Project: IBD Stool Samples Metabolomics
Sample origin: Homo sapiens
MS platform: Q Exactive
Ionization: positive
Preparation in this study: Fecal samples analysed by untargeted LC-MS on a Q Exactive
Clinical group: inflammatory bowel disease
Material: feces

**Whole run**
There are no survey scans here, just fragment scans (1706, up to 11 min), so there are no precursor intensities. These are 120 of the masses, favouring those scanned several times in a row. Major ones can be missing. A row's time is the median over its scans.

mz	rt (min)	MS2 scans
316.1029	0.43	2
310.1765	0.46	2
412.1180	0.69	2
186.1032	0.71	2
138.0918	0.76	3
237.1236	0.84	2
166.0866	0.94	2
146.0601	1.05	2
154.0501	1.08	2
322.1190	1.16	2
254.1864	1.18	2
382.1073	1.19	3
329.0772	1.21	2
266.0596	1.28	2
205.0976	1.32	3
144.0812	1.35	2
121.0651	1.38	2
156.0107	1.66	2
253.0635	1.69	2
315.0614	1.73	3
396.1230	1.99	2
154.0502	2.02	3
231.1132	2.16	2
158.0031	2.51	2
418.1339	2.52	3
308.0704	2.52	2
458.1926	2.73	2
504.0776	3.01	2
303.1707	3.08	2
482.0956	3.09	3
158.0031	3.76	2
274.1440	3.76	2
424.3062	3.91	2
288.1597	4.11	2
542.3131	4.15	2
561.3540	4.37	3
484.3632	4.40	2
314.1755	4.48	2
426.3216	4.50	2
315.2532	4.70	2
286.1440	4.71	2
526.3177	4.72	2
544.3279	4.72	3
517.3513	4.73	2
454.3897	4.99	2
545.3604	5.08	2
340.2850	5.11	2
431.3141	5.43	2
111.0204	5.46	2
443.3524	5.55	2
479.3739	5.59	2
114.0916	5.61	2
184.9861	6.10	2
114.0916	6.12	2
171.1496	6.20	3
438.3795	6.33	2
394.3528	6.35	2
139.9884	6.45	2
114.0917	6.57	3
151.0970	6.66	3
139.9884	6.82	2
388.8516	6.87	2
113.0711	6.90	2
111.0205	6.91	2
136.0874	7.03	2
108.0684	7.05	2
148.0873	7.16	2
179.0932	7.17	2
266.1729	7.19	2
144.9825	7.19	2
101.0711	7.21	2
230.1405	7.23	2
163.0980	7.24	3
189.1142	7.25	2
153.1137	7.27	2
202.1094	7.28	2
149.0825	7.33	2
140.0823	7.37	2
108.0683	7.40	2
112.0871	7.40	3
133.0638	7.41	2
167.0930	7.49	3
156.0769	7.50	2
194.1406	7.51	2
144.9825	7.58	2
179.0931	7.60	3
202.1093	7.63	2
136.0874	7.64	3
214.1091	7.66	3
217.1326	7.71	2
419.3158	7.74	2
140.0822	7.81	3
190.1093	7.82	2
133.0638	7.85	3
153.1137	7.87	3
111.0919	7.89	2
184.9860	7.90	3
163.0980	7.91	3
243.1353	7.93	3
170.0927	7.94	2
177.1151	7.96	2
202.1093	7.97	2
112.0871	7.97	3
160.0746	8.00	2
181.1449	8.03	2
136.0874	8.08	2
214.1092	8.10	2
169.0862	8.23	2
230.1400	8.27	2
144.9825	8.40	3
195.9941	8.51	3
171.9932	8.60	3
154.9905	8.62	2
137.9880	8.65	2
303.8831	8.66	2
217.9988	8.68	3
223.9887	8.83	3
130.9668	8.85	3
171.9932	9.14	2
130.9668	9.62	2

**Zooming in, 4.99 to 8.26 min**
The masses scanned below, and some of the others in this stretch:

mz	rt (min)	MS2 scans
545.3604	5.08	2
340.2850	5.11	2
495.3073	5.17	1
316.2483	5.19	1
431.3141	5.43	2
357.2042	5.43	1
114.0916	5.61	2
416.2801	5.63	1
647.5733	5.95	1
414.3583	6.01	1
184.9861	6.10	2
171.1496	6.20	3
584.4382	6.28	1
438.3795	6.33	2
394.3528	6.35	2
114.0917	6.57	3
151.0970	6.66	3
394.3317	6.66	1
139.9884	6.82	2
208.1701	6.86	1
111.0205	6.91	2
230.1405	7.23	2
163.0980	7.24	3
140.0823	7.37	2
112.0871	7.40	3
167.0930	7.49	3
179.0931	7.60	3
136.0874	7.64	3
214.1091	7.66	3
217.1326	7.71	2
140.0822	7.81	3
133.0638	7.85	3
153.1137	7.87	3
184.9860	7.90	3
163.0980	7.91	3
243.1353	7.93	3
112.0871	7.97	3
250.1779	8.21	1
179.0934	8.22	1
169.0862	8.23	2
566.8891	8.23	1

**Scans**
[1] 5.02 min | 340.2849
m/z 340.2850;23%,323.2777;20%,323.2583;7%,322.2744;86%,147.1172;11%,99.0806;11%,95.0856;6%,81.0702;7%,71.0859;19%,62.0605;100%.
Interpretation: Ion formula C20H38NO3+; adduct and structure open.
Fragment ions:
  340.2850 = C20H38NO3+ precursor
  323.2583 = C20H35O3+ (loss of NH3)
  322.2744 = C20H36NO2+ (loss of H2O)
  147.1172 = C11H15+
  99.0806 = C6H11O+
  95.0856 = C7H11+
  81.0702 = C6H9+
  71.0859 = C5H11+
  62.0605 = C2H8NO+

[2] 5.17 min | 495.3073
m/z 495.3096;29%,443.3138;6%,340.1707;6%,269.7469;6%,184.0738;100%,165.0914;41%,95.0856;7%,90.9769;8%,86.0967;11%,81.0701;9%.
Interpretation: Small ions: 95.0856 C7H11+, 86.0967 C5H12N+, 81.0701 C6H9+. Formula candidates: C26H43N2O7+, score 0.34. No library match.

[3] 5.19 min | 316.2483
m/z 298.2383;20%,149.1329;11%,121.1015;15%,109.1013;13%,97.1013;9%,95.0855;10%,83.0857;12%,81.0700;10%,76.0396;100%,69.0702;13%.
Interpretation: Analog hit: 3-hydroxyundecanoyl glycine | CCCCCCCCC(O)CC(=O)NCC(=O)O | [M+H]+ | delta +56.0626 | +C4H8. Ion C17H34NO4+, neutral C17H33NO4. Probably C4H8 more (longer chain); the site is not known. The scaffold is a hypothesis.
Fragment ions:
  298.2383 = C17H32NO3+ (loss of H2O)
  149.1329 = C11H17+
  121.1015 = C9H13+
  109.1013 = C8H13+
  97.1013 = C7H13+
  95.0855 = C7H11+
  83.0857 = C6H11+
  81.0700 = C6H9+
  76.0396 = C2H6NO2+
  69.0702 = C5H9+

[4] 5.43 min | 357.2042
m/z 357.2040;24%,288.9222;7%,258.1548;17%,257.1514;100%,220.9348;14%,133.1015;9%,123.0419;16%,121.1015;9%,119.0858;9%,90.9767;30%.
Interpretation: Ion C20H30NaO4+, likely [M+Na]+ of C20H30O4; structure open.
Fragment ions:
  357.2040 = C20H30NaO4+ precursor
  257.1514 = C15H22NaO2+
  133.1015 = C10H13+
  123.0419 = C5H8NaO2+
  121.1015 = C9H13+
  119.0858 = C9H11+
Chance of each structure for C20H30O4 [M+Na]+:
  Crispanone, CC=C(C)C(=O)OC1C=C(C)CCC2(O)C(C(C)C)CC(=O)C12C: 0.12
  CC=C(C)C(=O)OC1C=C(C(=O)O)CCC=C(C)CCCC1(C)C: 0.12
  Lapidine, CC=C(C)C(=O)OC1CC(C)=CC(=O)C2(C)CCC(O)(C(C)C)C12: 0.05
  not listed: 0.71

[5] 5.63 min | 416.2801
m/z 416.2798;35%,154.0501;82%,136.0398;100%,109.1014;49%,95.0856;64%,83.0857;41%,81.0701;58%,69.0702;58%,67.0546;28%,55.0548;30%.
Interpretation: Ion formula C25H38NO4+; adduct and structure open.
Fragment ions:
  416.2798 = C25H38NO4+ precursor
  154.0501 = C7H8NO3+
  136.0398 = C7H6NO2+
  109.1014 = C8H13+
  95.0856 = C7H11+
  83.0857 = C6H11+
  81.0701 = C6H9+
  69.0702 = C5H9+
  67.0546 = C5H7+
  55.0548 = C4H7+

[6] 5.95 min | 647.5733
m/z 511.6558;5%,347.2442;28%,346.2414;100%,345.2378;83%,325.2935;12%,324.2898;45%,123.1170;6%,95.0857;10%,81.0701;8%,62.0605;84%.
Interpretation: Best ion formula, uncertain: C40H75N2O4+.

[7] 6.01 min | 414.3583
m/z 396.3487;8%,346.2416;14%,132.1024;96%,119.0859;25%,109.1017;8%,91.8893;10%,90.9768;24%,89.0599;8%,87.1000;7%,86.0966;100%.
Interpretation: Ion formula C24H48NO4+; adduct and structure open.
Fragment ions:
  396.3487 = C24H46NO3+ (loss of H2O)
  132.1024 = C6H14NO2+
  119.0859 = C9H11+
  109.1017 = C8H13+
  86.0966 = C5H12N+

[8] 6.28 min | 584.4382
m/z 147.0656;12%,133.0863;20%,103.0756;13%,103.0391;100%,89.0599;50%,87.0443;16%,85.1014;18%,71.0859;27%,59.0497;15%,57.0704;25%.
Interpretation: Ion C29H62NO10+, likely [M+NH4]+ of C29H58O10; structure open.
Fragment ions:
  147.0656 = C6H11O4+
  133.0863 = C6H13O3+
  103.0756 = C5H11O2+
  103.0391 = C4H7O3+
  89.0599 = C4H9O2+
  87.0443 = C4H7O2+
  85.1014 = C6H13+
  71.0859 = C5H11+
  59.0497 = C3H7O+
  57.0704 = C4H9+
Chance of each structure for C29H58O10 [M+NH4]+:
  CCCCCCCCCCCCCOCCOCCOCCOCCOCCOCCOCCOCC(=O)O: 0.21
  CCCCCCCCCCCCOCCOCCOCCOCCOCCOCCOCCOCC(=O)OC: 0.03
  not listed: 0.76

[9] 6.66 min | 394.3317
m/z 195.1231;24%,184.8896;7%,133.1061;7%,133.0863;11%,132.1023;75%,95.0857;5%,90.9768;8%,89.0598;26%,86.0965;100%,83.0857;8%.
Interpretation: Ion C24H44NO3+, likely [M+H]+ of C24H43NO3; structure open.
Fragment ions:
  132.1023 = C6H14NO2+
  95.0857 = C7H11+
  86.0965 = C5H12N+
  83.0857 = C6H11+

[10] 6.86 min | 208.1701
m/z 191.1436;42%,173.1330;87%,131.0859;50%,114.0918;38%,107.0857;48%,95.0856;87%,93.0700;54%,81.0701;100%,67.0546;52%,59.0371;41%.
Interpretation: Best ion formula, uncertain: C13H22NO+.
Fragment ions:
  191.1436 = C13H19O+ (loss of NH3)
  173.1330 = C13H17+ (loss of H2O + NH3)
  131.0859 = C10H11+
  114.0918 = C6H12NO+ (loss of C7H10)
  107.0857 = C8H11+
  95.0856 = C7H11+
  93.0700 = C7H9+
  81.0701 = C6H9+
  67.0546 = C5H7+

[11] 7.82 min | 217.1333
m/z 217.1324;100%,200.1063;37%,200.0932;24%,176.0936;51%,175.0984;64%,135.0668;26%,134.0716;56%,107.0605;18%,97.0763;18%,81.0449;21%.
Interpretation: Neutral losses: NH3 to 200.1063. Small ions: 107.0605 C6H7N2+, 97.0763 C5H9N2+, 81.0449 C4H5N2+. Formula: undetermined. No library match.

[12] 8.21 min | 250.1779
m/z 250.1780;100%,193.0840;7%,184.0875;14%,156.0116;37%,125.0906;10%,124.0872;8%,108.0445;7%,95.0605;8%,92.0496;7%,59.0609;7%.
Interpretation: Ion formula C13H25NNaO2+; adduct and structure open. Another ion of the same compound would help confirm this.

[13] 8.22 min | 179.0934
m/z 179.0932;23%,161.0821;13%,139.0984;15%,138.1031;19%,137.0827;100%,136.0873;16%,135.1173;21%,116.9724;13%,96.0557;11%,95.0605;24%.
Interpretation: Ion C8H11N4O+, likely [M+H]+ of C8H10N4O; structure open.
Fragment ions:
  179.0932 = C8H11N4O+ precursor
  161.0821 = C8H9N4+ (loss of H2O)
  137.0827 = C6H9N4+ (loss of C2H2O)
  136.0873 = C7H10N3+ (loss of HNCO)
  96.0557 = C4H6N3+ (loss of C4H5NO)
  95.0605 = C5H7N2+ (loss of C3H4N2O)

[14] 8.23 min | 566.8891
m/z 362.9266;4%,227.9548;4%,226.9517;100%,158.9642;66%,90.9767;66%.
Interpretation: Reads as salt cluster ion.

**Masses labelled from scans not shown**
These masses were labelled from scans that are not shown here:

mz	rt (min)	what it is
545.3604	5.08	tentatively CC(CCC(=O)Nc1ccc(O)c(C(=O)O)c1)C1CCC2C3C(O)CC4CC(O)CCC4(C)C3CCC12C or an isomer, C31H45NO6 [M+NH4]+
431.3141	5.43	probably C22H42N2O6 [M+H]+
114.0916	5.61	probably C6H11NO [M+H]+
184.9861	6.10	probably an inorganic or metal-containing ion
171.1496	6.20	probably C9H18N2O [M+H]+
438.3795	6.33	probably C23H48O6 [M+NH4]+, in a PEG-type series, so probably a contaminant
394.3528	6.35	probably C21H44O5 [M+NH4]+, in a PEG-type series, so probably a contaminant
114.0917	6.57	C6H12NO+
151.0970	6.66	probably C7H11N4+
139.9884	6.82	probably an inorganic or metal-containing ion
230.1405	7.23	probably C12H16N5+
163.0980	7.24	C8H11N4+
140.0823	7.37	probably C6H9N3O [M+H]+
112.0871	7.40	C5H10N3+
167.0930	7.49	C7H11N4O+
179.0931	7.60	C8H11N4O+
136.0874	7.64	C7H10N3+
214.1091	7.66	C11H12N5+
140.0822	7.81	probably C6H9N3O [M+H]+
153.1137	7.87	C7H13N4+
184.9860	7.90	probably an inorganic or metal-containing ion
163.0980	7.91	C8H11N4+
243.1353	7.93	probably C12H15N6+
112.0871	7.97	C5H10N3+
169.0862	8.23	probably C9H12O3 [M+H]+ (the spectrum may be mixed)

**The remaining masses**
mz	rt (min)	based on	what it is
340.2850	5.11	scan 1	C20H38NO3+
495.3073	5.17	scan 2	unassigned
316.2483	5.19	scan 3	probably C17H33NO4 [M+H]+
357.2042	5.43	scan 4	probably C20H30O4 [M+Na]+
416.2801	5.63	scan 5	C25H38NO4+
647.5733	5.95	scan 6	tentatively C40H75N2O4+
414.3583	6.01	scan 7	C24H48NO4+
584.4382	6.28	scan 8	probably C29H58O10 [M+NH4]+
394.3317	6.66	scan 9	probably C24H43NO3 [M+H]+
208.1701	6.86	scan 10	tentatively C13H22NO+
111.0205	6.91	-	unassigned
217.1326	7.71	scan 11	unassigned
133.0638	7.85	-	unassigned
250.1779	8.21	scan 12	probably C13H25NNaO2+
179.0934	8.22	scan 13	probably C8H10N4O [M+H]+
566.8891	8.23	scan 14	probably a salt cluster ion